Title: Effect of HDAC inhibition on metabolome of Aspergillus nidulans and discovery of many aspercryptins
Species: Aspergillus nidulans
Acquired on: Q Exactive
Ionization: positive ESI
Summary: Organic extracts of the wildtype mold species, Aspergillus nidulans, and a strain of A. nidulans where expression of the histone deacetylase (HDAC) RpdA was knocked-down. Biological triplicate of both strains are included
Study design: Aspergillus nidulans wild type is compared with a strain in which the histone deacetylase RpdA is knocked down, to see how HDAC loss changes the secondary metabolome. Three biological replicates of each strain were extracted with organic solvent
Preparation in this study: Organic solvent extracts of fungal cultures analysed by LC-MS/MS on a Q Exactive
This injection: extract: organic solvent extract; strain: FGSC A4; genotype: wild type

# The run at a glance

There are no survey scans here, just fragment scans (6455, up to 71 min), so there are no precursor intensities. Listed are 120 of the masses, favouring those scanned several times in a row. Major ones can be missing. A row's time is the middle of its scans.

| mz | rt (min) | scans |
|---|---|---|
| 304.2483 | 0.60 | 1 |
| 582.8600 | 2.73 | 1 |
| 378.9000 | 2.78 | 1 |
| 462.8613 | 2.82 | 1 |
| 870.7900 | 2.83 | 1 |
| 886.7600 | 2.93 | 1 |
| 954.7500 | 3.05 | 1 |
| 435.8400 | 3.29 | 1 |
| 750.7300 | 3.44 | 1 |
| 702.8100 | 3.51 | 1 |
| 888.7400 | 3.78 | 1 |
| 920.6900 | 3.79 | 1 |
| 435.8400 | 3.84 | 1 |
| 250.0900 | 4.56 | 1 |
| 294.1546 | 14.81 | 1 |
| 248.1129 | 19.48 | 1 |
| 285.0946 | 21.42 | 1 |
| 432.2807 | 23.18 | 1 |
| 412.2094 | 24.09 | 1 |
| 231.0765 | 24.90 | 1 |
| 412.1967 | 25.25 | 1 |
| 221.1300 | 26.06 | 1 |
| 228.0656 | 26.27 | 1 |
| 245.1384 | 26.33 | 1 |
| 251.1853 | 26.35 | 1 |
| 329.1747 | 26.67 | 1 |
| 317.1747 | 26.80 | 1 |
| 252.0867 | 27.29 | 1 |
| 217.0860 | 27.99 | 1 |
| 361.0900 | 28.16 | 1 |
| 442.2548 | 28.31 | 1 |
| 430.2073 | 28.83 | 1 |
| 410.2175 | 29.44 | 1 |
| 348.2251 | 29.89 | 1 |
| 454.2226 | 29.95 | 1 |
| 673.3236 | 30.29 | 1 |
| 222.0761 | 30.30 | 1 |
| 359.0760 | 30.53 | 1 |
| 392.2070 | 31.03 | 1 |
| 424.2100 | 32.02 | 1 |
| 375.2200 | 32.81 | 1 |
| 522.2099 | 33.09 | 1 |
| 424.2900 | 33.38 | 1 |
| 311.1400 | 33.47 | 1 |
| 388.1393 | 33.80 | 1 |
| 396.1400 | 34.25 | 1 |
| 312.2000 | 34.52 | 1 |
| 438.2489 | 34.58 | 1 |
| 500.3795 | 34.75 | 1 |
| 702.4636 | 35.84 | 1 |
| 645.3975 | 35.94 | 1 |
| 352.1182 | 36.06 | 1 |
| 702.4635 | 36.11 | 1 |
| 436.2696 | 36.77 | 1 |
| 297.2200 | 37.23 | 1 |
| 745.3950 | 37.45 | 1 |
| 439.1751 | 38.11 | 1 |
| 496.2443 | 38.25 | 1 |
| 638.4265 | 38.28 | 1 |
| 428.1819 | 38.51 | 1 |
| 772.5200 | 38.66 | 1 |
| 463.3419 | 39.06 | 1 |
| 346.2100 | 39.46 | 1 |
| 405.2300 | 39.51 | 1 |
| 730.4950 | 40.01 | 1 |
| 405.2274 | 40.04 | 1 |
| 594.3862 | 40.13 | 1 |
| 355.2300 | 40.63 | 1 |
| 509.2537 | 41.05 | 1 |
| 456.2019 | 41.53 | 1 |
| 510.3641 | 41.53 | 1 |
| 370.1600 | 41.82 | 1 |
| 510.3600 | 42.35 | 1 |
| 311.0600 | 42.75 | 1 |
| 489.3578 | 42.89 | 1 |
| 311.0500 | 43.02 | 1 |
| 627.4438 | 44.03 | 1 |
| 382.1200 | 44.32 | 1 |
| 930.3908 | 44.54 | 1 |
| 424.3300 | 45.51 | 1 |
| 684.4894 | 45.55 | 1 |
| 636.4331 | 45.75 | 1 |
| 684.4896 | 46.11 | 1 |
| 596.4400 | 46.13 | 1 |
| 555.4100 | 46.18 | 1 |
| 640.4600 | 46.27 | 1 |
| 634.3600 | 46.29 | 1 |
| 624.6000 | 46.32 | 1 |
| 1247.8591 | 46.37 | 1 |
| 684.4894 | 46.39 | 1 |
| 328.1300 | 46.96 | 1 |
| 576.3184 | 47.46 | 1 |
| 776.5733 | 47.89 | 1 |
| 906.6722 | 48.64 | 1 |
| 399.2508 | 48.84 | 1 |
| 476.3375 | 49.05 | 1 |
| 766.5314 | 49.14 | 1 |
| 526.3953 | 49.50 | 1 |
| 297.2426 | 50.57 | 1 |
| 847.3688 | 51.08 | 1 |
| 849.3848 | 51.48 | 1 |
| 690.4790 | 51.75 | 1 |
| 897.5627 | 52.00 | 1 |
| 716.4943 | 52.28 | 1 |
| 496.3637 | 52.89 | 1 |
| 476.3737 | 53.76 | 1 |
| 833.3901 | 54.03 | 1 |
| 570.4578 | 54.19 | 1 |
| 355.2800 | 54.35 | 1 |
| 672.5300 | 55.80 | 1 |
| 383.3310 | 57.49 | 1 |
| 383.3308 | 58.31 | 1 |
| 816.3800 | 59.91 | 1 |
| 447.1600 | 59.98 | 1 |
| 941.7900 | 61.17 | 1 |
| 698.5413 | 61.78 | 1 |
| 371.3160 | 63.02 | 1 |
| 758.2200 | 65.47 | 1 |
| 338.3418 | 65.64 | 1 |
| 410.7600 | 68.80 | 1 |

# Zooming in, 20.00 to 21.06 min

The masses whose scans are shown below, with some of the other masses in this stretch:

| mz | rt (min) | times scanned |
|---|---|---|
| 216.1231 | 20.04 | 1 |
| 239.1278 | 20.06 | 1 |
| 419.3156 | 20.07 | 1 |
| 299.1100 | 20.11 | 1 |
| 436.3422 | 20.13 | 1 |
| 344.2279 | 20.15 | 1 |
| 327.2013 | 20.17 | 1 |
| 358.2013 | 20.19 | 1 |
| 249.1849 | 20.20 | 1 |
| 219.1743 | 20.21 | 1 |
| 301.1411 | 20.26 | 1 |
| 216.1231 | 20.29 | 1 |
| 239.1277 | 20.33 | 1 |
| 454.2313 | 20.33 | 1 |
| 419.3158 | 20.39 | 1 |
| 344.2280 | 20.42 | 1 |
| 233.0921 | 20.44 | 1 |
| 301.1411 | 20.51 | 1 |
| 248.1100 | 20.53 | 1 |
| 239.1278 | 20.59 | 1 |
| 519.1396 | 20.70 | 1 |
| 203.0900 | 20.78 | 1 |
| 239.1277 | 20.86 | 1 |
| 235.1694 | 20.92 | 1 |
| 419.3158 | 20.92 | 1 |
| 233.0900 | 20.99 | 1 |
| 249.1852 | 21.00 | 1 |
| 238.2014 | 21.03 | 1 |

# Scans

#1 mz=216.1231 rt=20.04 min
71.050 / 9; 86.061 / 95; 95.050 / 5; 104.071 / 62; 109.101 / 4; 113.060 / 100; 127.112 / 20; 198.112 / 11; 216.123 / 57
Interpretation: The ion is C10H18NO4+. Class: Carboxylic acids and derivatives.
Peaks:
- 216.123 precursor
- 198.112 C10H16NO3+
- 127.112 C8H15O+
- 113.060 C6H9O2+
- 109.101 C8H13+
- 104.071 C4H10NO2+
- 95.050 C6H7O+
- 86.061 C4H8NO+
- 71.050 C4H7O+

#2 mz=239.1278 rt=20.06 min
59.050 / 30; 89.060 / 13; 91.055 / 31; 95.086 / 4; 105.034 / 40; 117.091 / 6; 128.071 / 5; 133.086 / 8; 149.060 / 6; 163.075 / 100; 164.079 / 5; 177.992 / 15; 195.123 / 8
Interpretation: Ion C13H19O4+, likely [M+H]+ of C13H18O4; structure open. Class: Benzene and substituted derivatives.
Peaks:
- 163.075 C10H11O2+
- 149.060 C9H9O2+
- 133.086 C6H13O3+
- 117.091 C6H13O2+
- 105.034 C7H5O+
- 95.086 C7H11+
- 91.055 C7H7+
- 89.060 C4H9O2+
- 59.050 C3H7O+

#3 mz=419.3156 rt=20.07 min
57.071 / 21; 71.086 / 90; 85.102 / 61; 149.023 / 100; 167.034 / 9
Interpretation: Ion C26H43O4+, likely [M+H]+ of C26H42O4; structure open. Class: Benzene and substituted derivatives.
Peaks:
- 167.034 C8H7O4+
- 149.023 C8H5O3+
- 85.102 C6H13+
- 71.086 C5H11+
- 57.071 C4H9+

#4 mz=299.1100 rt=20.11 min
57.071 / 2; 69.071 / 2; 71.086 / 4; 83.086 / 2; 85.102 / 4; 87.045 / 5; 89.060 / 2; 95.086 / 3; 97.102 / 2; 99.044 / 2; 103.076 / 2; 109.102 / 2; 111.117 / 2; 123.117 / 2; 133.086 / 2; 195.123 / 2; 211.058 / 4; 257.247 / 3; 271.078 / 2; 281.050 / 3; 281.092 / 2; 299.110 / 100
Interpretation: Likely Triethyl citrate, CCOC(=O)CC(O)(CC(=O)OCC)C(=O)OCC or a close isomer (C12H20O7, [M+Na]+).
Peaks:
- 299.110 precursor
- 271.078 C10H16NaO7+
- 211.058 C8H12NaO5+
- 195.123 C8H19O5+
- 133.086 C6H13O3+
- 123.117 C9H15+
- 111.117 C8H15+
- 109.102 C8H13+
- 103.076 C5H11O2+
- 99.044 C5H7O2+
- 97.102 C7H13+
- 95.086 C7H11+
- 89.060 C4H9O2+
- 87.045 C4H7O2+
- 85.102 C6H13+
- 83.086 C6H11+
- 71.086 C5H11+
- 69.071 C5H9+
- 57.071 C4H9+
Candidates for C12H20O7 [M+Na]+, with the chance of each:
- Triethyl citrate, CCOC(=O)CC(O)(CC(=O)OCC)C(=O)OCC: 28%
- not listed: 72%

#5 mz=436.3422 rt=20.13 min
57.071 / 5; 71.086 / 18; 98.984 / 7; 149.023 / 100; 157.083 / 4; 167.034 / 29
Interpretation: Ion C26H46NO4+, likely [M+NH4]+ of C26H42O4; structure open. Class: Benzene and substituted derivatives.
Peaks:
- 167.034 C8H7O4+
- 149.023 C8H5O3+
- 71.086 C5H11+
- 57.071 C4H9+
Candidates for C26H42O4 [M+NH4]+, with the chance of each:
- Dinonyl phthalate, CCCCCCCCCOC(=O)c1ccccc1C(=O)OCCCCCCCCC: 11%
- Octyl decyl phthalate, CCCCCCCCCCOC(=O)c1ccccc1C(=O)OCCCCCCCC: 5%
- 1-O-heptyl 2-O-undecyl benzene-1,2-dicarboxylate, CCCCCCCCCCCOC(=O)c1ccccc1C(=O)OCCCCCCC: 4%
- bis(2-ethylheptyl) benzene-1,2-dicarboxylate, CCCCCC(CC)COC(=O)c1ccccc1C(=O)OCC(CC)CCCCC: 3%
- not listed: 77%

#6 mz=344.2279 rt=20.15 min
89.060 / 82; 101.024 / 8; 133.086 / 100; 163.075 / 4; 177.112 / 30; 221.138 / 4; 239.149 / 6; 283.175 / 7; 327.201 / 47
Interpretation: [M+NH4]+ of C14H30O8: heptaethylene glycol, OCCOCCOCCOCCOCCOCCOCCO. Class: Organooxygen compounds.
Peaks:
- 327.201 C14H31O8+
- 283.175 C12H27O7+ (*OCCOCCOCCOCCOCCOCCO)
- 239.149 C10H23O6+ (*OCCOCCOCCOCCOCCO)
- 177.112 C8H17O4+ (*CCOCCOCCOCCO)
- 163.075 C10H11O2+
- 133.086 C6H13O3+ (*CCOCCOCCO)
- 101.024 C4H5O3+
- 89.060 C4H9O2+ (*CCOCCO)
Candidates for C14H30O8 [M+NH4]+, with the chance of each:
- heptaethylene glycol, OCCOCCOCCOCCOCCOCCOCCO: 96%
- not listed: 4%

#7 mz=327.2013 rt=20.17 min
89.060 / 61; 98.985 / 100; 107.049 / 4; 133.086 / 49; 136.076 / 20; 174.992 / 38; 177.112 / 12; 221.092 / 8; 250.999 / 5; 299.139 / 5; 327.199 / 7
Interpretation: The ion is C14H31O8+.

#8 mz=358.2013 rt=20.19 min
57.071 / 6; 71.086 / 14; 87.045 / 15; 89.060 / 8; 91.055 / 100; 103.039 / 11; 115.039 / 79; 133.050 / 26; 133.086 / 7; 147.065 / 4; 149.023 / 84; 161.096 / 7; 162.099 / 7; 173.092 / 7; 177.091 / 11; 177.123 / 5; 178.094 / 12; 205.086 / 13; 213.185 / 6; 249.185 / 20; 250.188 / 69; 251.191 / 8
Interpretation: Ion C21H28NO4+, likely [M+NH4]+ of C21H24O4; structure open.
Peaks:
- 249.185 C16H25O2+
- 205.086 C12H13O3+
- 177.091 C11H13O2+
- 161.096 C11H13O+
- 149.023 C8H5O3+
- 147.065 C6H11O4+
- 133.050 C5H9O4+
- 115.039 C5H7O3+
- 103.039 C4H7O3+
- 91.055 C7H7+
- 87.045 C4H7O2+
- 71.086 C5H11+
- 57.071 C4H9+

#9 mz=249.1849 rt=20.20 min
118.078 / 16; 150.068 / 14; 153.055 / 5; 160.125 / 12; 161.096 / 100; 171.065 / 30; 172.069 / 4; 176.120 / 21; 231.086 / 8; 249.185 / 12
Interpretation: Ion C16H25O2+, likely [M+H]+ of C16H24O2; structure open.
Peaks:
- 249.185 precursor
- 176.120 C12H16O+•
- 161.096 C11H13O+
- 160.125 C12H16+•
- 150.068 C9H10O2+•
- 118.078 C9H10+•

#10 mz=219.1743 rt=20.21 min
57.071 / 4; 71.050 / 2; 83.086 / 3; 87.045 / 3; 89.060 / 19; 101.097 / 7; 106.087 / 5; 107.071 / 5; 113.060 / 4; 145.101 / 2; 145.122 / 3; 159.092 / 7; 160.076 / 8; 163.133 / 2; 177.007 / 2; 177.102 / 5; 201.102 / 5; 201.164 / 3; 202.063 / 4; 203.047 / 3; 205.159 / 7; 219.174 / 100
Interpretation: Tentative composition C15H23O+.

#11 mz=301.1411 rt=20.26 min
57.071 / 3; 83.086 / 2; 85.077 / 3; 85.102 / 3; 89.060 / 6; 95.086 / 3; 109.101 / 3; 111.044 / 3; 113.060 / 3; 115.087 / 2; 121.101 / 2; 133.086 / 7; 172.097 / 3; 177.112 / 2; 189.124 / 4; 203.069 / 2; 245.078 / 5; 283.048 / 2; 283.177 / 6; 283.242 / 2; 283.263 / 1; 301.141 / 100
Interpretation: The ion is C16H22NaO4+.
Peaks:
- 301.141 precursor
- 245.078 C12H14NaO4+
- 121.101 C9H13+
- 113.060 C6H9O2+
- 111.044 C6H7O2+
- 109.101 C8H13+
- 95.086 C7H11+
- 85.102 C6H13+
- 83.086 C6H11+
- 57.071 C4H9+

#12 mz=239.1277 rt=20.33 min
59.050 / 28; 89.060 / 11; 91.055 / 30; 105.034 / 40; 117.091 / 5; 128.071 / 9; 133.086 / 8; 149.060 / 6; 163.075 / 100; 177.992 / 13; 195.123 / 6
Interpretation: Ion C13H19O4+, likely [M+H]+ of C13H18O4; structure open. Class: Benzene and substituted derivatives.
Peaks:
- 163.075 C10H11O2+
- 149.060 C9H9O2+
- 133.086 C6H13O3+
- 117.091 C6H13O2+
- 105.034 C7H5O+
- 91.055 C7H7+
- 89.060 C4H9O2+
- 59.050 C3H7O+

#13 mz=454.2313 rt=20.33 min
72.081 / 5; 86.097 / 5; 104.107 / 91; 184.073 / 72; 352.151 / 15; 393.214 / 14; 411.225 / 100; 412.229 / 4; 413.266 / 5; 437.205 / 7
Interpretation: Losses from the precursor: HNCO to 411.225. Low-mass fragments fit 104.107 C5H14NO+, 72.081 C4H10N+. Often a marker: 104.107 (choline); isomers are possible. Tentative formulas, best first: C23H33N3NaO5+, score 0.14. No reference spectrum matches.

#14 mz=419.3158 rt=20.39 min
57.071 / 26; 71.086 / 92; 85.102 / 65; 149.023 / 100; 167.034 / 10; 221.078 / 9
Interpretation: The ion is C26H43O4+. Class: Benzene and substituted derivatives.
Peaks:
- 167.034 C8H7O4+
- 149.023 C8H5O3+
- 85.102 C6H13+
- 71.086 C5H11+
- 57.071 C4H9+

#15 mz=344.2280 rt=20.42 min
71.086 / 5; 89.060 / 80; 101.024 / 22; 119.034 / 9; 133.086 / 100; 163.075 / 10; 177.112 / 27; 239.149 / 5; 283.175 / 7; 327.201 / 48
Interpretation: [M+NH4]+ of C14H30O8: heptaethylene glycol, OCCOCCOCCOCCOCCOCCOCCO. Class: Organooxygen compounds.
Peaks:
- 327.201 C14H31O8+
- 283.175 C12H27O7+ (*OCCOCCOCCOCCOCCOCCO)
- 239.149 C10H23O6+ (*OCCOCCOCCOCCOCCO)
- 177.112 C8H17O4+ (*CCOCCOCCOCCO)
- 163.075 C10H11O2+
- 133.086 C6H13O3+ (*CCOCCOCCO)
- 119.034 C4H7O4+
- 101.024 C4H5O3+
- 89.060 C4H9O2+ (*CCOCCO)
- 71.086 C5H11+
Candidates for C14H30O8 [M+NH4]+, with the chance of each:
- heptaethylene glycol, OCCOCCOCCOCCOCCOCCOCCO: 94%
- not listed: 6%

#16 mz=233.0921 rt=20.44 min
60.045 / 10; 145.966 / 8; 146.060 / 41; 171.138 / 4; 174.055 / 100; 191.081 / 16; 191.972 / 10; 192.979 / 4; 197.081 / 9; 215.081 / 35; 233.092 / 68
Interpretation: Ion C12H13N2O3+, likely [M+H]+ of C12H12N2O3; structure open.
Peaks:
- 233.092 precursor
- 215.081 C12H11N2O2+
- 191.081 C10H11N2O2+
- 174.055 C10H8NO2+
- 146.060 C9H8NO+
- 60.045 C2H6NO+

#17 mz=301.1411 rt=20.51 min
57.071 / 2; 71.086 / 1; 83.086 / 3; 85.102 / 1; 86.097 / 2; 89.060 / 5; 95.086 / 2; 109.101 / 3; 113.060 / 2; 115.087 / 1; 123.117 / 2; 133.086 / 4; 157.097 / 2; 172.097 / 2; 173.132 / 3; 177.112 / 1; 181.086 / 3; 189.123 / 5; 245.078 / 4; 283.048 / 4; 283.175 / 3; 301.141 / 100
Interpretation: Losses from the precursor: C4H8 to 245.078. Low-mass fragments fit 173.132 C13H17+, 123.117 C9H15+, 115.087 C5H11N2O+, 109.101 C8H13+, 95.086 C7H11+, 89.060 C4H9O2+, 86.097 C5H12N+, 85.102 C6H13+, 83.086 C6H11+, 71.086 C5H11+, 57.071 C4H9+. Often a marker: 89.060 (polyethylene glycol unit), 86.097 (leucine or isoleucine immonium); isomers are possible. Formula: undetermined. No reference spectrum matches.

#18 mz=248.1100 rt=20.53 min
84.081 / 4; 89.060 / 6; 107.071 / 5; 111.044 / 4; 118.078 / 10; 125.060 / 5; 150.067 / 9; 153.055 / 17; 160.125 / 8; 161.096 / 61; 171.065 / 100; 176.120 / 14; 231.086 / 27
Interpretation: Tentative composition C10H18NO6+.
Peaks:
- 231.086 C10H15O6+
- 171.065 C8H11O4+
- 153.055 C8H9O3+
- 125.060 C7H9O2+
- 118.078 C9H10+•
- 111.044 C6H7O2+
- 107.071 C4H11O3+
- 89.060 C4H9O2+

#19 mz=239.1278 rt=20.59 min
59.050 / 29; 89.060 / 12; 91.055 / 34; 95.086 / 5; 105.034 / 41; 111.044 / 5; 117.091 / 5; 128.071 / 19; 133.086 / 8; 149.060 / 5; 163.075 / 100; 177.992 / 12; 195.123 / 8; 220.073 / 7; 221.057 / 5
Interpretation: Ion C13H19O4+, likely [M+H]+ of C13H18O4; structure open. Class: Benzene and substituted derivatives.
Peaks:
- 163.075 C10H11O2+
- 149.060 C9H9O2+
- 133.086 C6H13O3+
- 117.091 C6H13O2+
- 111.044 C6H7O2+
- 105.034 C7H5O+
- 95.086 C7H11+
- 91.055 C7H7+
- 89.060 C4H9O2+
- 59.050 C3H7O+

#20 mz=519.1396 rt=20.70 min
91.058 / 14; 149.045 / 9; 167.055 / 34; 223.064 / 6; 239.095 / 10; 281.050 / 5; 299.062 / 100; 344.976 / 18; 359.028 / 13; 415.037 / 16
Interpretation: Reads as siloxane background ion.

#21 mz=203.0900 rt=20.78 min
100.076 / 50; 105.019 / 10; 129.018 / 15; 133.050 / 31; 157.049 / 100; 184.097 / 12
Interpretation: Losses from the precursor: C2H6O to 157.049. Low-mass fragments fit 105.019 C3H5O4+, 100.076 C5H10NO+. Formula: undetermined. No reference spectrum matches.

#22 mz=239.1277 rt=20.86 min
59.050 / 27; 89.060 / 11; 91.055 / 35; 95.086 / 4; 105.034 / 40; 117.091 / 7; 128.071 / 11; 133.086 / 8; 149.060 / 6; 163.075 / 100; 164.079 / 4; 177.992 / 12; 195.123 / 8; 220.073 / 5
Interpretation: Ion C13H19O4+, likely [M+H]+ of C13H18O4; structure open. Class: Benzene and substituted derivatives.
Peaks:
- 163.075 C10H11O2+
- 149.060 C9H9O2+
- 133.086 C6H13O3+
- 117.091 C6H13O2+
- 105.034 C7H5O+
- 95.086 C7H11+
- 91.055 C7H7+
- 89.060 C4H9O2+
- 59.050 C3H7O+

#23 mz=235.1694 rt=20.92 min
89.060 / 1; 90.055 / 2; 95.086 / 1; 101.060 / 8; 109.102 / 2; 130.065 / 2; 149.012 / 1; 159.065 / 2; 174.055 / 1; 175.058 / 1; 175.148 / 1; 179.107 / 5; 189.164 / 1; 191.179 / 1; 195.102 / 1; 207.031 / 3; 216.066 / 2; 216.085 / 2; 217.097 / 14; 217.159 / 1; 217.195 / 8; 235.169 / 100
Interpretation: Ion C15H23O2+, likely [M+H]+ of C15H22O2; structure open.

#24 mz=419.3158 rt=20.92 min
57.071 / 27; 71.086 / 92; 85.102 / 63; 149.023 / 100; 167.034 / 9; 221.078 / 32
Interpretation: The ion is C26H43O4+. Class: Benzene and substituted derivatives.
Peaks:
- 167.034 C8H7O4+
- 149.023 C8H5O3+
- 85.102 C6H13+
- 71.086 C5H11+
- 57.071 C4H9+

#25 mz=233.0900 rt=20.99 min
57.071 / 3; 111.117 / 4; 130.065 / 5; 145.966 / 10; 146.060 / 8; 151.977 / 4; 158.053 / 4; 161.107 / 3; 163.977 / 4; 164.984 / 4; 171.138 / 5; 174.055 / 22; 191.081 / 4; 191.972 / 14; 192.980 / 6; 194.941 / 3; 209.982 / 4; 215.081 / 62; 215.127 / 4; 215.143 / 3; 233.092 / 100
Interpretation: Formula: undetermined. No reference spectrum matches.

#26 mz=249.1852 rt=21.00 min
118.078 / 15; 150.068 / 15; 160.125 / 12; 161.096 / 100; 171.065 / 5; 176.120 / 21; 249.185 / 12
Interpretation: The ion is C16H25O2+.
Peaks:
- 249.185 precursor
- 176.120 C12H16O+•
- 161.096 C11H13O+
- 160.125 C12H16+•
- 150.068 C9H10O2+•
- 118.078 C9H10+•

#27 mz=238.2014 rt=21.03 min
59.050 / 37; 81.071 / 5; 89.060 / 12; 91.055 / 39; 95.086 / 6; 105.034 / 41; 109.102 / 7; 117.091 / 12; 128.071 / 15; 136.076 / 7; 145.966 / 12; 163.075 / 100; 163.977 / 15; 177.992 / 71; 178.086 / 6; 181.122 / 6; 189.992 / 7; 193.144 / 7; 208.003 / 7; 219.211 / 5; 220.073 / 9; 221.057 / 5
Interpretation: Tentative composition C11H28NO4+. The call may need more than this one scan. Much of the strong signal is not assigned to this ion.

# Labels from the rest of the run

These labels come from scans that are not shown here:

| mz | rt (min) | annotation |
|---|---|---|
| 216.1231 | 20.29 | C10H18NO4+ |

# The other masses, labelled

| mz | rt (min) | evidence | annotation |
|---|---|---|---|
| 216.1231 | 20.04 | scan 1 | C10H18NO4+ |
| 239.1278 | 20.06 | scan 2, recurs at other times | probably C13H18O4 [M+H]+ (perhaps background, or a peak's tail) |
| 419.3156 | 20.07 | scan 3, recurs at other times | probably C26H42O4 [M+H]+ (perhaps background, or a peak's tail) |
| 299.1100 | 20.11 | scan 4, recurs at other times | likely Triethyl citrate or an isomer, C12H20O7 [M+Na]+, usually a lab contaminant (perhaps background, or a peak's tail) |
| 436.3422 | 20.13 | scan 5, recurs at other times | probably C26H42O4 [M+NH4]+ (perhaps background, or a peak's tail) |
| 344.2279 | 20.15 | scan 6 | heptaethylene glycol, C14H30O8 [M+NH4]+, usually a lab contaminant |
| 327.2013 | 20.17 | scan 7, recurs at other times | probably C14H31O8+ (perhaps background, or a peak's tail) |
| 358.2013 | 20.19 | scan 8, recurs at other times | probably C21H24O4 [M+NH4]+ (perhaps background, or a peak's tail) |
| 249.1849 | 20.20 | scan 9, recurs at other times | probably C16H24O2 [M+H]+ (perhaps background, or a peak's tail) |
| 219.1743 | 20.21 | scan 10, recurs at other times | tentatively C15H23O+ (perhaps background, or a peak's tail) |
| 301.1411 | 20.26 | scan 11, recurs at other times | C16H22NaO4+ (perhaps background, or a peak's tail) |
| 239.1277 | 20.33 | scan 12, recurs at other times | probably C13H18O4 [M+H]+ (perhaps background, or a peak's tail) |
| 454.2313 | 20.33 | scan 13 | unassigned |
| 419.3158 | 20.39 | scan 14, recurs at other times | C26H43O4+ (perhaps background, or a peak's tail) |
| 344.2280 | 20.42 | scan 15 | heptaethylene glycol, C14H30O8 [M+NH4]+, usually a lab contaminant |
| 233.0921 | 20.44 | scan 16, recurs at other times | probably C12H12N2O3 [M+H]+ (perhaps background, or a peak's tail) |
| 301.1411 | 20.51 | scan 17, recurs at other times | unassigned (perhaps background, or a peak's tail) |
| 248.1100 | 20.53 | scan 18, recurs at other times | tentatively C10H18NO6+ (perhaps background, or a peak's tail) |
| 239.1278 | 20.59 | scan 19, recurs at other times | probably C13H18O4 [M+H]+ (perhaps background, or a peak's tail) |
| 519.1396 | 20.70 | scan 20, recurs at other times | probably a siloxane background ion (perhaps background, or a peak's tail) |
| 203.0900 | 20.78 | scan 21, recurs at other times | unassigned (perhaps background, or a peak's tail) |
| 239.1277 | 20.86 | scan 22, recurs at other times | probably C13H18O4 [M+H]+ (perhaps background, or a peak's tail) |
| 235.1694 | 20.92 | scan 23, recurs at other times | probably C15H22O2 [M+H]+ (perhaps background, or a peak's tail) |
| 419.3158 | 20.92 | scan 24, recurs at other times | C26H43O4+ (perhaps background, or a peak's tail) |
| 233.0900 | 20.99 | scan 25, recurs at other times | unassigned (perhaps background, or a peak's tail) |
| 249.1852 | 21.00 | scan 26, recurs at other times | C16H25O2+ (perhaps background, or a peak's tail) |
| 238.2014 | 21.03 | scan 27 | tentatively C11H28NO4+ (the spectrum may be mixed) |